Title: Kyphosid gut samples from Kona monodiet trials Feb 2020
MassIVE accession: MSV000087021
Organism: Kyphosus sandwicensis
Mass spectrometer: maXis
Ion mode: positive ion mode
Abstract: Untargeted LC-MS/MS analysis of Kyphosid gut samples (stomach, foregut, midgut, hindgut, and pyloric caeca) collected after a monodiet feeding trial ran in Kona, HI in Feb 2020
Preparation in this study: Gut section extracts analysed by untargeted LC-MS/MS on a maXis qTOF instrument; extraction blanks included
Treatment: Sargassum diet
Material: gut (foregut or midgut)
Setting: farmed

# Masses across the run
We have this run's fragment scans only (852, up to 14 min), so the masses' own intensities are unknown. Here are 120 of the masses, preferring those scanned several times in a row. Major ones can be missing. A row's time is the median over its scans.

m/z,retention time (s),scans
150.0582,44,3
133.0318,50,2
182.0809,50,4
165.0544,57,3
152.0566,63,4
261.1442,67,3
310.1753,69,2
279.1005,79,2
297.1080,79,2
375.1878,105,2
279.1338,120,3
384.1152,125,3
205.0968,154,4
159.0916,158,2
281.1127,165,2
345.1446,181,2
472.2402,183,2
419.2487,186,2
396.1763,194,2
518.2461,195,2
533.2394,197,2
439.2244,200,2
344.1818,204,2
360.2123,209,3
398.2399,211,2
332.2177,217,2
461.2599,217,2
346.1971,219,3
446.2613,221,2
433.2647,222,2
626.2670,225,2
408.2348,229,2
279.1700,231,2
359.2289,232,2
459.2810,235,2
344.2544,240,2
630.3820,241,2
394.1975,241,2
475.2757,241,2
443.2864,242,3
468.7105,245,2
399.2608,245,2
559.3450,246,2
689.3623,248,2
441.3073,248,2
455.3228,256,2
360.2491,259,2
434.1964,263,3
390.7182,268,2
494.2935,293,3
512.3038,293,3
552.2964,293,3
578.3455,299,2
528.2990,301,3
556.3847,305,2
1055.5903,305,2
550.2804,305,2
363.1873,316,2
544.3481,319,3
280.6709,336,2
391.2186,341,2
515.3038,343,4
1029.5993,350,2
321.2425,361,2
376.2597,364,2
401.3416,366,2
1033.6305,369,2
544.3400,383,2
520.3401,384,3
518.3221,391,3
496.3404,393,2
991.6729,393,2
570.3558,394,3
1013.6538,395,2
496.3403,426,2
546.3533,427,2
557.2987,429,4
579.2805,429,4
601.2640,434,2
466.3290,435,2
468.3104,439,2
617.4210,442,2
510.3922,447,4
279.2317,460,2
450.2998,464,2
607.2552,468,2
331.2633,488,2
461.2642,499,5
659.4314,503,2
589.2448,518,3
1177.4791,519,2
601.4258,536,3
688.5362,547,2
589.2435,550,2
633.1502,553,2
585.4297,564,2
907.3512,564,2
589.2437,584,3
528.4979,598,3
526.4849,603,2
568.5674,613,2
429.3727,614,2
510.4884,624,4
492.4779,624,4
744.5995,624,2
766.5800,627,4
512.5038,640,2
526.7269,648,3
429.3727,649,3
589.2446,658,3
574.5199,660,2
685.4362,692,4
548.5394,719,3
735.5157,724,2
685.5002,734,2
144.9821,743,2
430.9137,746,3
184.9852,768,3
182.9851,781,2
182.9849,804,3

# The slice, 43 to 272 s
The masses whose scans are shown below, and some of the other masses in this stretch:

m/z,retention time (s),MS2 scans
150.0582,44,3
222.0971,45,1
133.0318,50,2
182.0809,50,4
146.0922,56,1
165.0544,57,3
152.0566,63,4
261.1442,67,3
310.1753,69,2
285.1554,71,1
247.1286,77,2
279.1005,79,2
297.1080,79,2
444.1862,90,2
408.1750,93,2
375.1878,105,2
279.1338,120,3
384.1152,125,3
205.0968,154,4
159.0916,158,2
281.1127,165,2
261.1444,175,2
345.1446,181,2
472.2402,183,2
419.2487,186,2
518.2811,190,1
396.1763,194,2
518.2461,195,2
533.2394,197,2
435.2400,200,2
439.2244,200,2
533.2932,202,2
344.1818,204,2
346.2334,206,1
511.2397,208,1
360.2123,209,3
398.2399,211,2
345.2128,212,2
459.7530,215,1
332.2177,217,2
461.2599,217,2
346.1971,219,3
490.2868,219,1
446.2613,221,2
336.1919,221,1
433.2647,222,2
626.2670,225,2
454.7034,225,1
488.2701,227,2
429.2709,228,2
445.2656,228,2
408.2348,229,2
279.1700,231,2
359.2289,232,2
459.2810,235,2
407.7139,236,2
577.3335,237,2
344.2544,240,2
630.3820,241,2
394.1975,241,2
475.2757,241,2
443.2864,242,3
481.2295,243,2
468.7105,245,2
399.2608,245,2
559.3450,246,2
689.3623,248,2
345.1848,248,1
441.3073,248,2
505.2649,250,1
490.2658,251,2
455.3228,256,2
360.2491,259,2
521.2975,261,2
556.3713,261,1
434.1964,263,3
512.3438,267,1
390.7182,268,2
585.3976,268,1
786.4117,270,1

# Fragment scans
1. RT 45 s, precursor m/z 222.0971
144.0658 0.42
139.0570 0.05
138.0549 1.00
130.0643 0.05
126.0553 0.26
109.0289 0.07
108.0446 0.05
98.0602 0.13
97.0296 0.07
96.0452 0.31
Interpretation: Ion C8H16NO6+, likely [M+H]+ of C8H15NO6; structure open. Estimated probability 0.96. Likely class: Organooxygen compounds.
Assigned peaks:
- 144.0658: C6H10NO3+ (C2H6O3 lost)
- 138.0549: C7H8NO2+
- 126.0553: C6H8NO2+
- 109.0289: C6H5O2+
- 108.0446: C6H6NO+
- 98.0602: C5H8NO+
- 96.0452: C5H6NO+
Structure candidates for C8H15NO6 [M+H]+, most likely first:
- N-acetylglucosamine, CC(=O)NC1C(O)OC(CO)C(O)C1O: 37%
- N-Acetyl-D-Mannosamine, CC(=O)NC(C=O)C(O)C(O)C(O)CO: 11%
- CC(=O)NC(C(=O)C(O)CO)C(O)CO: 4%
- other: 48%

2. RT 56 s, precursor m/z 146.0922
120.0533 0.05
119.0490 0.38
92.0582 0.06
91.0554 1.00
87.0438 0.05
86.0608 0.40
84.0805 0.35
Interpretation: Tentative composition C5H12N3O2+. Some main peaks are unassigned, so the spectrum may be mixed.

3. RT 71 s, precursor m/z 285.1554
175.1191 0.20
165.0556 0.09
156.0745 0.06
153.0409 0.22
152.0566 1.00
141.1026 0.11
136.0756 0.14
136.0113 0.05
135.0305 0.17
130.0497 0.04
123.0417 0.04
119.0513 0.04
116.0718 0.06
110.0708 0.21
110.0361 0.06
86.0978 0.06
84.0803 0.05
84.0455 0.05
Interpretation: Small ions: 141.1026 C7H13N2O+, 136.0756 C8H10NO+, 110.0708 C5H8N3+. Commonly read as 110.0708 (histidine immonium), though other structures fit.

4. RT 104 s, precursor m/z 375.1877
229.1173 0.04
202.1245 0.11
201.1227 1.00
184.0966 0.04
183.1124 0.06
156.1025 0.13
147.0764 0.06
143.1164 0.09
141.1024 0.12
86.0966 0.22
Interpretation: Ion C15H27N4O7+, likely [M+H]+ of C15H26N4O7; structure open. Estimated probability 0.97.
Assigned peaks:
- 201.1227: C9H17N2O3+
- 184.0966: C9H14NO3+
- 183.1124: C9H15N2O2+
- 156.1025: C8H14NO2+
- 147.0764: C5H11N2O3+
- 141.1024: C7H13N2O+
- 86.0966: C5H12N+
Structure candidates for C15H26N4O7 [M+H]+, most likely first:
- Asp-Ile-Gln, CCC(C)C(NC(=O)C(N)CC(=O)O)C(=O)NC(CCC(N)=O)C(=O)O: 7%
- Asp-Leu-Gln, CC(C)CC(NC(=O)C(N)CC(=O)O)C(=O)NC(CCC(N)=O)C(=O)O: 3%
- other: 90%

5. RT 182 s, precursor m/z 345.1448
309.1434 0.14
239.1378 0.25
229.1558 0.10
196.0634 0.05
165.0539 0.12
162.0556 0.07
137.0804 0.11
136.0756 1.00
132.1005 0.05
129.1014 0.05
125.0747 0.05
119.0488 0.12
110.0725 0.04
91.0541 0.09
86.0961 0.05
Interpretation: [M+H]+ of C18H20N2O5. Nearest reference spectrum Tyr-Tyr, NC(Cc1ccc(O)cc1)C(=O)NC(Cc1ccc(O)cc1)C(=O)O; the fit is partial, so an isomer is as likely. Class: Carboxylic acids and derivatives.
Assigned peaks:
- 165.0539: C9H9O3+
- 162.0556: C9H8NO2+
- 136.0756: C8H10NO+
- 129.1014: C6H13N2O+
- 119.0488: C8H7O+
- 91.0541: C7H7+
- 86.0961: C5H12N+

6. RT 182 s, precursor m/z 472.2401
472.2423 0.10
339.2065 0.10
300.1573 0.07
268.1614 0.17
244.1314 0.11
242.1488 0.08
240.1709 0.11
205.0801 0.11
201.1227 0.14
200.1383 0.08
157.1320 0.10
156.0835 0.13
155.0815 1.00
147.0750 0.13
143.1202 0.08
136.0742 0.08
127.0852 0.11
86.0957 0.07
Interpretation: Ion C20H34N5O8+, likely [M+H]+ of C20H33N5O8; structure open. Estimated probability 0.93. Likely class: Polypeptides.
Assigned peaks:
- 472.2423: C20H34N5O8+ precursor
- 339.2065: C19H25N5O+•
- 268.1614: C8H22N5O5+
- 240.1709: C12H22N3O2+
- 201.1227: C9H17N2O3+
- 155.0815: C7H11N2O2+
- 86.0957: C5H12N+

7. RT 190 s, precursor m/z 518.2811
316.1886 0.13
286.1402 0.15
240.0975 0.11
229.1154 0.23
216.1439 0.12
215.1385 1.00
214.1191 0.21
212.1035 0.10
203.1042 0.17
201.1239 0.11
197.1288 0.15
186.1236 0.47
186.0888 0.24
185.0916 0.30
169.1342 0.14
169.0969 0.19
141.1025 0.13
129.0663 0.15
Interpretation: Small ions: 169.1342 C9H17N2O+, 141.1025 C7H13N2O+, 129.0663 C5H9N2O2+.

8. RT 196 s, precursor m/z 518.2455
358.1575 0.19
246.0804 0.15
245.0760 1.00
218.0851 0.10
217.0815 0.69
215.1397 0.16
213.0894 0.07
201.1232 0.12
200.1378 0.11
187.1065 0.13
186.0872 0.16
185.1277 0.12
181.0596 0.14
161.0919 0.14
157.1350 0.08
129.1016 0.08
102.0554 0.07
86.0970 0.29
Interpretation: Ion C21H36N5O10+, likely [M+H]+ of C21H35N5O10; structure open. Estimated probability 0.91.
Assigned peaks:
- 358.1575: C10H24N5O9+
- 217.0815: C8H13N2O5+
- 215.1397: C10H19N2O3+
- 201.1232: C9H17N2O3+
- 186.0872: C7H12N3O3+
- 185.1277: C9H17N2O2+
- 181.0596: C6H7N5O2+•
- 161.0919: C6H13N2O3+
- 129.1016: C6H13N2O+
- 102.0554: C4H8NO2+
- 86.0970: C5H12N+
Structure candidates for C21H35N5O10 [M+H]+, most likely first:
- CC(C)CC(NC(=O)C(CCC(=O)O)NC(=O)C(N)CC(=O)O)C(=O)NC(C)C(=O)NC(C)C(=O)O (in silico): 7%
- CCC(C)C(NC(=O)C(CCC(=O)O)NC(=O)C(N)CC(=O)O)C(=O)NC(C)C(=O)NC(C)C(=O)O (in silico): 3%
- other: 90%

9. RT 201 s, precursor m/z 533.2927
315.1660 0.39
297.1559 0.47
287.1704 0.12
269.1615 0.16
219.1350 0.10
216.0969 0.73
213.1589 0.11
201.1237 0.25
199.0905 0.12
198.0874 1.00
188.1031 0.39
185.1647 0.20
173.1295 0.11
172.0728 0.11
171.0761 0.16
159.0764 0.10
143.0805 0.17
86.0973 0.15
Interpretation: Ion C22H41N6O9+, likely [M+H]+ of C22H40N6O9; structure open. Estimated probability 0.96.
Assigned peaks:
- 297.1559: C13H21N4O4+
- 269.1615: C12H21N4O3+
- 216.0969: C6H12N6O3+•
- 201.1237: C9H17N2O3+
- 198.0874: C8H12N3O3+
- 188.1031: C7H14N3O3+
- 185.1647: C10H21N2O+
- 173.1295: C8H17N2O2+
- 171.0761: C7H11N2O3+
- 159.0764: C6H11N2O3+
- 86.0973: C5H12N+

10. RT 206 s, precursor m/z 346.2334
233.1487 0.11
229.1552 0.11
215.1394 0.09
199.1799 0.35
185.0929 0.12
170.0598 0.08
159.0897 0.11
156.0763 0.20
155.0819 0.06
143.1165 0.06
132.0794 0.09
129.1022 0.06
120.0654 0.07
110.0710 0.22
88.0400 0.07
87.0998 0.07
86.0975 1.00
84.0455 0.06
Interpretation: Ion C16H32N3O5+, likely [M+H]+ of C16H31N3O5; structure open. Estimated probability 0.92. Likely class: Polypeptides.
Assigned peaks:
- 229.1552: C11H21N2O3+
- 215.1394: C10H19N2O3+
- 199.1799: C11H23N2O+
- 185.0929: C8H13N2O3+
- 170.0598: C11H8NO+
- 156.0763: C6H10N3O2+
- 155.0819: C7H11N2O2+
- 129.1022: C6H13N2O+
- 120.0654: C4H10NO3+
- 110.0710: C5H8N3+
- 88.0400: C3H6NO2+
- 86.0975: C5H12N+

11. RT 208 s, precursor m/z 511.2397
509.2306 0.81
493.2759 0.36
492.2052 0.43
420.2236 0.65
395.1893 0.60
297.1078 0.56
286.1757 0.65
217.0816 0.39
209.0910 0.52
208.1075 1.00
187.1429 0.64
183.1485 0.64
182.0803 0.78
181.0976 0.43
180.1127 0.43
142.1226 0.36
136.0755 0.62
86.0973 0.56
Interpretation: Tentative composition C23H35N4O9+. Estimated probability 0.76.
Assigned peaks:
- 297.1078: C13H17N2O6+
- 286.1757: C13H24N3O4+
- 217.0816: C8H13N2O5+
- 208.1075: C10H14N3O2+
- 183.1485: C10H19N2O+
- 182.0803: C7H10N4O2+•
- 181.0976: C9H13N2O2+
- 180.1127: C9H14N3O+
- 142.1226: C8H16NO+
- 136.0755: C8H10NO+
- 86.0973: C5H12N+

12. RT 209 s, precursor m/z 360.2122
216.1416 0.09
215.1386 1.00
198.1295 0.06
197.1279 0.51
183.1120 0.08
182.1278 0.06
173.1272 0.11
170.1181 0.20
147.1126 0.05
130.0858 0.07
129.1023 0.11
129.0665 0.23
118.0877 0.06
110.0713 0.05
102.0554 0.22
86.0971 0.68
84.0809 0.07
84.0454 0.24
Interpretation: Ion C16H30N3O6+, likely [M+H]+ of C16H29N3O6; structure open. Estimated probability 0.98.
Assigned peaks:
- 215.1386: C10H19N2O3+
- 197.1279: C10H17N2O2+
- 183.1120: C9H15N2O2+
- 170.1181: C9H16NO2+
- 147.1126: C6H15N2O2+
- 130.0858: C6H12NO2+
- 129.1023: C6H13N2O+
- 129.0665: C5H9N2O2+
- 110.0713: C5H8N3+
- 102.0554: C4H8NO2+
- 86.0971: C5H12N+
- 84.0809: C5H10N+
- 84.0454: C4H6NO+
Structure candidates for C16H29N3O6 [M+H]+, most likely first:
- Glu-Ile-Val, CCC(C)C(NC(=O)C(N)CCC(=O)O)C(=O)NC(C(=O)O)C(C)C: 12%
- Glu-Leu-Val, CC(C)CC(NC(=O)C(N)CCC(=O)O)C(=O)NC(C(=O)O)C(C)C: 8%
- other: 80%

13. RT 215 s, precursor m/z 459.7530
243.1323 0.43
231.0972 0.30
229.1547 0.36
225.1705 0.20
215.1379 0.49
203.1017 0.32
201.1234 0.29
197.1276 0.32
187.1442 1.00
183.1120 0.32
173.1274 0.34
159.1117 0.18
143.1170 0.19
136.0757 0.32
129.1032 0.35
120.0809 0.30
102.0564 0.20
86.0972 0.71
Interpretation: Small ions: 136.0757 C8H10NO+, 120.0809 C8H10N+. Commonly read as 136.0757 (tyrosine immonium), 120.0809 (phenylalanine immonium), though other structures fit.

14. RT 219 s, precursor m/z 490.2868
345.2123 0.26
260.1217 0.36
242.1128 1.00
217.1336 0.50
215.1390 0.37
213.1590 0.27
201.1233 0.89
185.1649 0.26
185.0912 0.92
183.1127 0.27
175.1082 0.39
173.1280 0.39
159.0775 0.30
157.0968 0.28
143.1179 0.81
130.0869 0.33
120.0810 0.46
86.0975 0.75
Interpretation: Ion C21H40N5O8+, likely [M+H]+ of C21H39N5O8; structure open. Estimated probability 0.86. Likely class: Polypeptides. This scan alone may not settle the call.
Assigned peaks:
- 345.2123: C15H29N4O5+
- 242.1128: C10H16N3O4+
- 217.1336: C13H17N2O+
- 215.1390: C10H19N2O3+
- 213.1590: C11H21N2O2+
- 201.1233: C9H17N2O3+
- 185.1649: C10H21N2O+
- 185.0912: C6H11N5O2+•
- 183.1127: C9H15N2O2+
- 175.1082: C7H15N2O3+
- 173.1280: C8H17N2O2+
- 159.0775: C6H11N2O3+
- 157.0968: C7H13N2O2+
- 143.1179: C7H15N2O+
- 130.0869: C6H12NO2+
- 120.0810: C8H10N+
- 86.0975: C5H12N+

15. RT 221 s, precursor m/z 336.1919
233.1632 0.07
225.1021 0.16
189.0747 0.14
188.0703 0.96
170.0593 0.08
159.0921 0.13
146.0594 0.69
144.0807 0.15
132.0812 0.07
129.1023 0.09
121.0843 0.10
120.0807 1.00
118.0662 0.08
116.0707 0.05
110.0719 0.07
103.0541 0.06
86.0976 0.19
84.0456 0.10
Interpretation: Ion C17H26N3O4+, likely [M+H]+ of C17H25N3O4; structure open. Estimated probability 0.97.
Assigned peaks:
- 225.1021: C14H13N2O+
- 188.0703: C11H10NO2+
- 170.0593: C11H8NO+
- 159.0921: C10H11N2+
- 146.0594: C9H8NO+
- 144.0807: C10H10N+
- 132.0812: C9H10N+
- 129.1023: C6H13N2O+
- 120.0807: C8H10N+
- 118.0662: C8H8N+
- 116.0707: C5H10NO2+
- 110.0719: C5H8N3+
- 103.0541: C8H7+

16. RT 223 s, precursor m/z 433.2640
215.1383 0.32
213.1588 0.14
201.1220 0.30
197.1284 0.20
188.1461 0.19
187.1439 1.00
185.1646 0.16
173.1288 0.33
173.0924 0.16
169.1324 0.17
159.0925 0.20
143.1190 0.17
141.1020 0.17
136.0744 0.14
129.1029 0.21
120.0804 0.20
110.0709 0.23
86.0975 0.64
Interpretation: Ion C19H37N4O7+, likely [M+H]+ of C19H36N4O7; structure open. Estimated probability 0.91. Likely class: Polypeptides. This scan alone may not settle the call.
Assigned peaks:
- 215.1383: C10H19N2O3+
- 197.1284: C10H17N2O2+
- 187.1439: C9H19N2O2+
- 185.1646: C10H21N2O+
- 173.1288: C8H17N2O2+
- 173.0924: C7H13N2O3+
- 159.0925: C10H11N2+
- 141.1020: C7H13N2O+
- 136.0744: C6H8N4+•
- 129.1029: C6H13N2O+
- 120.0804: C8H10N+
- 110.0709: C5H8N3+
- 86.0975: C5H12N+

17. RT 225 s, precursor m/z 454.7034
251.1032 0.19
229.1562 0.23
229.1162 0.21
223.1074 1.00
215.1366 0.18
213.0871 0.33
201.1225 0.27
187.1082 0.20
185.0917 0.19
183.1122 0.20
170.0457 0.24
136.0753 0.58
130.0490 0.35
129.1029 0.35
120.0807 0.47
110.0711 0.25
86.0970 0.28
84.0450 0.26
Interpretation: Small ions: 129.1029 C6H13N2O+, 120.0807 C8H10N+, 110.0711 C5H8N3+, 86.0970 C5H12N+, 84.0450 C4H6NO+. Commonly read as 120.0807 (phenylalanine immonium), 110.0711 (histidine immonium), 86.0970 (leucine or isoleucine immonium), though other structures fit.

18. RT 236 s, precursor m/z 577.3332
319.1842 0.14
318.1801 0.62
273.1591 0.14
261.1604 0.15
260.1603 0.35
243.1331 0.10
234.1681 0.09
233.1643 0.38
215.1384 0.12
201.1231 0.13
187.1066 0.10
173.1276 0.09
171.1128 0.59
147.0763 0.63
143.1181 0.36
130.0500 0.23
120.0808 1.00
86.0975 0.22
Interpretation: Ion C28H45N6O7+, likely [M+H]+ of C28H44N6O7; structure open. Estimated probability 0.98. Likely class: Polypeptides.
Assigned peaks:
- 318.1801: C15H22N6O2+•
- 273.1591: C16H21N2O2+
- 261.1604: C15H21N2O2+
- 260.1603: C11H22N3O4+
- 243.1331: C9H17N5O3+•
- 233.1643: C14H21N2O+
- 215.1384: C10H19N2O3+
- 201.1231: C9H17N2O3+
- 171.1128: C8H15N2O2+
- 147.0763: C5H11N2O3+
- 143.1181: C7H15N2O+
- 130.0500: C5H8NO3+
- 120.0808: C8H10N+

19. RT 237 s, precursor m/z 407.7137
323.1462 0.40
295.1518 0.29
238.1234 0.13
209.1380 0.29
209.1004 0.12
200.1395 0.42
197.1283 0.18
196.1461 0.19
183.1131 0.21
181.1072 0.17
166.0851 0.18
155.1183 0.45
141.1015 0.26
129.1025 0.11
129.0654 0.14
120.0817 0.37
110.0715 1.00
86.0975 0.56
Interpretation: Small ions: 155.1183 C8H15N2O+, 129.1025 C6H13N2O+, 129.0654 C5H9N2O2+, 110.0715 C5H8N3+. Commonly read as 110.0715 (histidine immonium), though other structures fit.

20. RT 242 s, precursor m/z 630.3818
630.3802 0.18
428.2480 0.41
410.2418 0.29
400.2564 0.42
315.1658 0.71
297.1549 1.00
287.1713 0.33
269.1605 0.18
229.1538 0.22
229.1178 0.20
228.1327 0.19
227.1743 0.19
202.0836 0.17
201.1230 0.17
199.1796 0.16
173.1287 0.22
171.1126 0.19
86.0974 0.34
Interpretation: Ion C28H52N7O9+, likely [M+H]+ of C28H51N7O9; structure open. Estimated probability 0.95.
Assigned peaks:
- 630.3802: C28H52N7O9+ precursor
- 400.2564: C18H34N5O5+
- 287.1713: C12H23N4O4+
- 229.1178: C10H17N2O4+
- 228.1327: C8H16N6O2+•
- 202.0836: C8H8N7+
- 201.1230: C9H17N2O3+
- 173.1287: C8H17N2O2+
- 171.1126: C8H15N2O2+
- 86.0974: C5H12N+

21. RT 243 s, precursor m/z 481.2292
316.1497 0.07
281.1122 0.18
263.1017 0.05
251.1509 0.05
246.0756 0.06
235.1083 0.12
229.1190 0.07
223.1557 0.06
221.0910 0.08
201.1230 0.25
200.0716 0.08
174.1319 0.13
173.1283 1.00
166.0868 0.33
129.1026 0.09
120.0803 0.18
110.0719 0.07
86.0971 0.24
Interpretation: Ion C22H33N4O8+, likely [M+H]+ of C22H32N4O8; structure open. Estimated probability 0.97. Likely class: Polypeptides.
Assigned peaks:
- 316.1497: C13H22N3O6+
- 251.1509: C12H19N4O2+
- 246.0756: C13H12NO4+
- 235.1083: C12H15N2O3+
- 229.1190: C10H17N2O4+
- 223.1557: C11H19N4O+
- 201.1230: C9H17N2O3+
- 200.0716: C12H10NO2+
- 173.1283: C8H17N2O2+
- 166.0868: C9H12NO2+
- 129.1026: C6H13N2O+
- 120.0803: C8H10N+
- 110.0719: C5H8N3+
- 86.0971: C5H12N+
Structure candidates for C22H32N4O8 [M+H]+, most likely first:
- CC(C)CC(NC(=O)C(N)CO)C(=O)NC(CC(=O)O)C(=O)NC(Cc1ccccc1)C(=O)O (in silico): 15%
- CCC(C)C(NC(=O)C(N)CO)C(=O)NC(CC(=O)O)C(=O)NC(Cc1ccccc1)C(=O)O (in silico): 5%
- other: 80%

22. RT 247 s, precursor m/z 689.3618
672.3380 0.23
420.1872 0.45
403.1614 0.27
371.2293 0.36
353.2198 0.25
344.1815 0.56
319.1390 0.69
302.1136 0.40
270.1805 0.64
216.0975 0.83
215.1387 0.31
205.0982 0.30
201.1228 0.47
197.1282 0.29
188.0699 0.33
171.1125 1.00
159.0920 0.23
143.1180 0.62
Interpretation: Ion C32H49N8O9+, likely [M+H]+ of C32H48N8O9; structure open. Estimated probability 0.99.
Assigned peaks:
- 672.3380: C32H46N7O9+ (NH3 lost)
- 420.1872: C19H26N5O6+
- 403.1614: C19H23N4O6+
- 344.1815: C15H26N3O6+
- 319.1390: C14H23O8+
- 302.1136: C15H16N3O4+
- 270.1805: C13H24N3O3+
- 216.0975: C8H14N3O4+
- 215.1387: C10H19N2O3+
- 205.0982: C11H13N2O2+
- 201.1228: C9H17N2O3+
- 197.1282: C10H17N2O2+
- 188.0699: C11H10NO2+
- 171.1125: C8H15N2O2+
- 159.0920: C10H11N2+
- 143.1180: C7H15N2O+

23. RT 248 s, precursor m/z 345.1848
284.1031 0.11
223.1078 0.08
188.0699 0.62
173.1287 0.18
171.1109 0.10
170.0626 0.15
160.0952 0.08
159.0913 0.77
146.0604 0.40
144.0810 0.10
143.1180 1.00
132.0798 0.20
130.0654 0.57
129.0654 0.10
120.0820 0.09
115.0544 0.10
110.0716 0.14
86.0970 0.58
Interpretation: Small ions: 173.1287 C8H17N2O2+, 159.0913 C10H11N2+, 144.0810 C10H10N+, 143.1180 C7H15N2O+, 130.0654 C9H8N+, 129.0654 C5H9N2O2+, 115.0544 C9H7+, 110.0716 C5H8N3+, 86.0970 C5H12N+. Commonly read as 159.0913 (tryptophan immonium), 130.0654 (indole methylene), 86.0970 (leucine or isoleucine immonium), though other structures fit.

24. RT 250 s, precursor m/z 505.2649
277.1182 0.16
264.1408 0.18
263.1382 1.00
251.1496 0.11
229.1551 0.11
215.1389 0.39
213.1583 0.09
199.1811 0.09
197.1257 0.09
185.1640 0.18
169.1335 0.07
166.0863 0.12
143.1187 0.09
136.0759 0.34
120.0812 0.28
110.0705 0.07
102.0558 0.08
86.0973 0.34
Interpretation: Tentative composition C25H37N4O7+. Estimated probability 0.56.
Assigned peaks:
- 277.1182: C14H17N2O4+
- 263.1382: C14H19N2O3+
- 229.1551: C11H21N2O3+
- 215.1389: C10H19N2O3+
- 199.1811: C11H23N2O+
- 185.1640: C10H21N2O+
- 169.1335: C9H17N2O+
- 166.0863: C9H12NO2+
- 143.1187: C7H15N2O+
- 136.0759: C8H10NO+
- 120.0812: C8H10N+
- 110.0705: C5H8N3+
- 102.0558: C4H8NO2+
- 86.0973: C5H12N+

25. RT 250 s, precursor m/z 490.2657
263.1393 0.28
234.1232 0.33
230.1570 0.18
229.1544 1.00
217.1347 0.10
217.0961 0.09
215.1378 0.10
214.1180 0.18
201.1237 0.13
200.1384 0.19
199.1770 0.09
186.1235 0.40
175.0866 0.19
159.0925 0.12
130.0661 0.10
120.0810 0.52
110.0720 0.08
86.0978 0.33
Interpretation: Ion C24H36N5O6+, likely [M+H]+ of C24H35N5O6; structure open. Estimated probability 0.93.
Assigned peaks:
- 263.1393: C14H19N2O3+
- 234.1232: C12H16N3O2+
- 229.1544: C11H21N2O3+
- 214.1180: C9H16N3O3+
- 201.1237: C9H17N2O3+
- 186.1235: C8H16N3O2+
- 175.0866: C10H11N2O+
- 159.0925: C10H11N2+
- 130.0661: C9H8N+
- 120.0810: C8H10N+
- 110.0720: C5H8N3+

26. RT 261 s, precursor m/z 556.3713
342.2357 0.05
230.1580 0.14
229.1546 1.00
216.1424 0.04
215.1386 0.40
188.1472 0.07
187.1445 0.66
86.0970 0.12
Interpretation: Ion C27H50N5O7+, likely [M+H]+ of C27H49N5O7; structure open. Estimated probability 0.99. Likely class: Polypeptides.
Assigned peaks:
- 342.2357: C12H32N5O6+
- 229.1546: C11H21N2O3+
- 215.1386: C10H19N2O3+
- 187.1445: C9H19N2O2+
- 86.0970: C5H12N+

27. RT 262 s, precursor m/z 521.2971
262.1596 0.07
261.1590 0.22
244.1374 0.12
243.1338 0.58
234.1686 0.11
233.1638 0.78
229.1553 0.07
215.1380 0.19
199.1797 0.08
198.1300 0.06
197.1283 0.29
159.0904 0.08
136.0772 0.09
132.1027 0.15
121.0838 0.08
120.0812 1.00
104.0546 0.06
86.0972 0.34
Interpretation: Ion C26H41N4O7+, likely [M+H]+ of C26H40N4O7; structure open. Estimated probability 0.95.
Assigned peaks:
- 261.1590: C15H21N2O2+
- 243.1338: C11H19N2O4+
- 229.1553: C11H21N2O3+
- 199.1797: C11H23N2O+
- 197.1283: C10H17N2O2+
- 132.1027: C6H14NO2+
- 120.0812: C8H10N+
- 86.0972: C5H12N+

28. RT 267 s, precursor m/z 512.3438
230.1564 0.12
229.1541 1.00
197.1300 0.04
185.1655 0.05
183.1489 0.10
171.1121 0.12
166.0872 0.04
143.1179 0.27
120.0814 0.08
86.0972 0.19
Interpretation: Ion C25H46N5O6+, likely [M+H]+ of C25H45N5O6; structure open. Estimated probability 0.94.
Assigned peaks:
- 229.1541: C11H21N2O3+
- 185.1655: C10H21N2O+
- 183.1489: C10H19N2O+
- 171.1121: C8H15N2O2+
- 166.0872: C9H12NO2+
- 143.1179: C7H15N2O+
- 120.0814: C8H10N+
- 86.0972: C5H12N+

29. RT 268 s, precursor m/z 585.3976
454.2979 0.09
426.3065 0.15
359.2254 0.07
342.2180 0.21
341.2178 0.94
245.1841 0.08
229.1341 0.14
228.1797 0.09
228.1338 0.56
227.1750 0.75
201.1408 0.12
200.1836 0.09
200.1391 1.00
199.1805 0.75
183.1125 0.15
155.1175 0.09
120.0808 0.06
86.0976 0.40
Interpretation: Ion C28H53N6O7+, likely [M+H]+ of C28H52N6O7; structure open. Estimated probability 0.97.
Assigned peaks:
- 426.3065: C21H40N5O4+
- 359.2254: C11H31N6O7+
- 341.2178: C16H29N4O4+
- 229.1341: C14H17N2O+
- 228.1338: C10H18N3O3+
- 227.1750: C12H23N2O2+
- 200.1391: C9H18N3O2+
- 199.1805: C11H23N2O+
- 183.1125: C9H15N2O2+
- 155.1175: C8H15N2O+
- 120.0808: C8H10N+

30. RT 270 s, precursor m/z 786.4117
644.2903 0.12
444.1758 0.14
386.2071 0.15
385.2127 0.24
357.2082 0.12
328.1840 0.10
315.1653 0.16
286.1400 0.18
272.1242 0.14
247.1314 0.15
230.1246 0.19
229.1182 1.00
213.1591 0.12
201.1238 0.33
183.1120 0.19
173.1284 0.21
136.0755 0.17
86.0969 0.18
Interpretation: Small ions: 173.1284 C8H17N2O2+, 136.0755 C8H10NO+, 86.0969 C5H12N+. Commonly read as 136.0755 (tyrosine immonium), 86.0969 (leucine or isoleucine immonium), though other structures fit.

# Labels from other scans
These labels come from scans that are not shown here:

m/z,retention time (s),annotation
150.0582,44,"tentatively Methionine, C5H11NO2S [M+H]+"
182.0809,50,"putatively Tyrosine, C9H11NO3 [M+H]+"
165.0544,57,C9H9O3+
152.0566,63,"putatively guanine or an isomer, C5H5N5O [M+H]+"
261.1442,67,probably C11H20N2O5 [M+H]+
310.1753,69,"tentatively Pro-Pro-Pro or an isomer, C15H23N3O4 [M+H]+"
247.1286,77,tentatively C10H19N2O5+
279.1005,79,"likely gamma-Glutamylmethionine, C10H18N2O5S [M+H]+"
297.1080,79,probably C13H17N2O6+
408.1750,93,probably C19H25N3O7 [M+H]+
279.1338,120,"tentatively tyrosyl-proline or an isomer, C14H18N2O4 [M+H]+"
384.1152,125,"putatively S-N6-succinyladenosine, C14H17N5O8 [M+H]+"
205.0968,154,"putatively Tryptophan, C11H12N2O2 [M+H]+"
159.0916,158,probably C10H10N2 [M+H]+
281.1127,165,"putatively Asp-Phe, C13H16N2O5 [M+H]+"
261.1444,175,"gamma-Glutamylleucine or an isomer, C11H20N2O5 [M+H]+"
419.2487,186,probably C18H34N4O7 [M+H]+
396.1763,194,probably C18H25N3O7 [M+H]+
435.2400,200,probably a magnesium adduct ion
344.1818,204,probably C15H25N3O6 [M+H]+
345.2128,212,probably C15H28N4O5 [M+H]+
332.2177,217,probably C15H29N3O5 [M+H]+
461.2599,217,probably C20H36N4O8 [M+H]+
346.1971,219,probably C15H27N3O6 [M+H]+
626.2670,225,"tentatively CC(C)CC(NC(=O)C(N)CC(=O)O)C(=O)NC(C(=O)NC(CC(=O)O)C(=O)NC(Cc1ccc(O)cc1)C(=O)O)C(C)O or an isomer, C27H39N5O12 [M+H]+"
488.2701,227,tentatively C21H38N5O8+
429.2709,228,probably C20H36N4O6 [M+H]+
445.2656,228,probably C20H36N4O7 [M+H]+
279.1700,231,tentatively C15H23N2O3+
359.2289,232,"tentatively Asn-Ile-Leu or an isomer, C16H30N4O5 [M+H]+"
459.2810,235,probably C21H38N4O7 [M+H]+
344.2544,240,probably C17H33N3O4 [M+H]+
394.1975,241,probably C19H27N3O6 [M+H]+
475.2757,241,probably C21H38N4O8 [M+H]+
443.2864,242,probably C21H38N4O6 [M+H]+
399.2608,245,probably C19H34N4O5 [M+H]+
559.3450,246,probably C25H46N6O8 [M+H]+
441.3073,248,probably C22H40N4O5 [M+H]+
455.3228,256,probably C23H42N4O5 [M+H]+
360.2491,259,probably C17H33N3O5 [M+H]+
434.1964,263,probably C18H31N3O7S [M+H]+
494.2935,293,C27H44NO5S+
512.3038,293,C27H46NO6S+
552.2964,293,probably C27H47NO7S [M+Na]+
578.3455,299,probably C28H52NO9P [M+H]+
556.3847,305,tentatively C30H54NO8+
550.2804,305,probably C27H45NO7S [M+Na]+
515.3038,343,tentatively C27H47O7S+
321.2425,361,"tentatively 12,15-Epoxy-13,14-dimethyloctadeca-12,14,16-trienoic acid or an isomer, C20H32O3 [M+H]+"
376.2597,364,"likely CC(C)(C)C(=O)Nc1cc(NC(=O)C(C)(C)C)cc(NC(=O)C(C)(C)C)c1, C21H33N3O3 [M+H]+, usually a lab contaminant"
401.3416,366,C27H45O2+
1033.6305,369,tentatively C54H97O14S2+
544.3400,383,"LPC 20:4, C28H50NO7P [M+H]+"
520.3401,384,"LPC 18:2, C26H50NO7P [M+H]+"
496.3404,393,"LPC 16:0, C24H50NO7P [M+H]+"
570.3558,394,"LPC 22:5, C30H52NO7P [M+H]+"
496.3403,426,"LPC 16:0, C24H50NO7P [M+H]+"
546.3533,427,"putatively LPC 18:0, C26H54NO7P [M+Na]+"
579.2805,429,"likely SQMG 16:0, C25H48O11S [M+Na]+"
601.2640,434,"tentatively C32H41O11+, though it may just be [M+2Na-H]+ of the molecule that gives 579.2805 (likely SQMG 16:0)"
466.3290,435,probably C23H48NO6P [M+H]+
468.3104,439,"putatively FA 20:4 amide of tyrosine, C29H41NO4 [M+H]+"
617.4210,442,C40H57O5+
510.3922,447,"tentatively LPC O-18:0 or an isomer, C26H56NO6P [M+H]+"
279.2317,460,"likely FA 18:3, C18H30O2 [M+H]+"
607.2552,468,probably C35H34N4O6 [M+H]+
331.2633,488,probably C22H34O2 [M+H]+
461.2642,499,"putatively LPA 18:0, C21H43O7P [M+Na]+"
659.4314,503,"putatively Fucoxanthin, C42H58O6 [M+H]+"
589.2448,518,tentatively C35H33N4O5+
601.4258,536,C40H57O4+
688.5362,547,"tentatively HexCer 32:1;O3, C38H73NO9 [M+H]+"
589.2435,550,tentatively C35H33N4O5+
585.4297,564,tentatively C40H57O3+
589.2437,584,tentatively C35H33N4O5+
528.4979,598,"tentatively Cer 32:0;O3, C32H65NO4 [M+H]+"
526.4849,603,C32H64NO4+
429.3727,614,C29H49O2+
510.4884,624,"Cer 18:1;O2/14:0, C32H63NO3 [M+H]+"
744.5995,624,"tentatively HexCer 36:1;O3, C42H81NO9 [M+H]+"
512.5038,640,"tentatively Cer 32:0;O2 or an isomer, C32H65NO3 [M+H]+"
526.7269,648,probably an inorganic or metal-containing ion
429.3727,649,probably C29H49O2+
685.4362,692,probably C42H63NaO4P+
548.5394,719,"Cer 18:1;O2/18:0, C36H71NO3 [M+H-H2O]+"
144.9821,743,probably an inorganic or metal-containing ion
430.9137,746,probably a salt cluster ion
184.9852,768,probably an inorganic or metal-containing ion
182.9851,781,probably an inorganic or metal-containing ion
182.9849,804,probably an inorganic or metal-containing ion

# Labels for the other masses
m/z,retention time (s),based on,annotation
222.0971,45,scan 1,probably C8H15NO6 [M+H]+
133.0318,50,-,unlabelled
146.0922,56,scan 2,tentatively C5H12N3O2+ (the spectrum may be mixed)
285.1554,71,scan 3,unlabelled
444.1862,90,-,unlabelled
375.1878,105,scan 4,probably C15H26N4O7 [M+H]+
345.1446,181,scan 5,"tentatively Tyr-Tyr or an isomer, C18H20N2O5 [M+H]+"
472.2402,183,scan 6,probably C20H33N5O8 [M+H]+
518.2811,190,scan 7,unlabelled
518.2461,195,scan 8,probably C21H35N5O10 [M+H]+
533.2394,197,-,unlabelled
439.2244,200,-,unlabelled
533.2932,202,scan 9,probably C22H40N6O9 [M+H]+
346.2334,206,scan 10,probably C16H31N3O5 [M+H]+
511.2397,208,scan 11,tentatively C23H35N4O9+
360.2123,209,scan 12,probably C16H29N3O6 [M+H]+
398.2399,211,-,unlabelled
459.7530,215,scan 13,unlabelled
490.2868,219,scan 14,probably C21H39N5O8 [M+H]+
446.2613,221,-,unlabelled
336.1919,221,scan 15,probably C17H25N3O4 [M+H]+
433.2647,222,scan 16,probably C19H36N4O7 [M+H]+
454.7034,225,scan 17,unlabelled
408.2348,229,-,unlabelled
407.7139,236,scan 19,unlabelled
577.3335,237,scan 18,probably C28H44N6O7 [M+H]+
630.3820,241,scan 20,probably C28H51N7O9 [M+H]+
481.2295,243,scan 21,probably C22H32N4O8 [M+H]+
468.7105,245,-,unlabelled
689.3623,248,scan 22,probably C32H48N8O9 [M+H]+
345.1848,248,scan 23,unlabelled
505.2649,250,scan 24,tentatively C25H37N4O7+
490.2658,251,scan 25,probably C24H35N5O6 [M+H]+
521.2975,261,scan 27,probably C26H40N4O7 [M+H]+
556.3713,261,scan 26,probably C27H49N5O7 [M+H]+
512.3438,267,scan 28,probably C25H45N5O6 [M+H]+
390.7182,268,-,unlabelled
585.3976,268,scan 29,probably C28H52N6O7 [M+H]+
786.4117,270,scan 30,unlabelled
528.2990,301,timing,probably [M+H]+ of the molecule that gives 550.2804 (C27H45NO7S)
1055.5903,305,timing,probably [2M+H]+ of the molecule that gives 550.2804 (C27H45NO7S)
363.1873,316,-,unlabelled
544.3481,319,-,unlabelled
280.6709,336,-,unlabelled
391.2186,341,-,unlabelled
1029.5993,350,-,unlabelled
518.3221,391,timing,probably [M+Na]+ of the molecule that gives 496.3404 (LPC 16:0)
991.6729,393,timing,probably [2M+H]+ of the molecule that gives 496.3404 (LPC 16:0)
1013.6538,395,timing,probably [2M+Na]+ of the molecule that gives 496.3404 (LPC 16:0)
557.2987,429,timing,probably [M+H]+ of the molecule that gives 579.2805 (likely SQMG 16:0)
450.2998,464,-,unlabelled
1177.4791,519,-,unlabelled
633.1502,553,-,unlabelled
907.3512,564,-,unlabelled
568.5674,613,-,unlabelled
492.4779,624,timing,probably [M+H-H2O]+ of the molecule that gives 510.4884 (Cer 18:1;O2/14:0)
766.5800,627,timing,probably [M+Na]+ of the molecule that gives 744.5995 (tentatively HexCer 36:1;O3)
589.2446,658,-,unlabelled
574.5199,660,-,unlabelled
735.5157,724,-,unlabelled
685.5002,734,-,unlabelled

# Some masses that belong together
- At 305 s, 3 masses probably come from one molecule, C27H45NO7S: 550.2804 [M+Na]+, 528.2990 [M+H]+ and 1055.5903 [2M+H]+.
- At 393 s, 4 masses probably come from one molecule, LPC 16:0 (C24H50NO7P): 496.3404 [M+H]+, 518.3221 [M+Na]+, 991.6729 [2M+H]+ and 1013.6538 [2M+Na]+.
- At 429 s, 2 masses probably come from one molecule, likely SQMG 16:0 (C25H48O11S): 579.2805 [M+Na]+ and 557.2987 [M+H]+.
- At 624 s, 2 masses probably come from one molecule, Cer 18:1;O2/14:0 (C32H63NO3): 510.4884 [M+H]+ and 492.4779 [M+H-H2O]+.
- At 624 s, 2 masses probably come from one molecule, tentatively HexCer 36:1;O3 (C42H81NO9): 744.5995 [M+H]+ and 766.5800 [M+Na]+.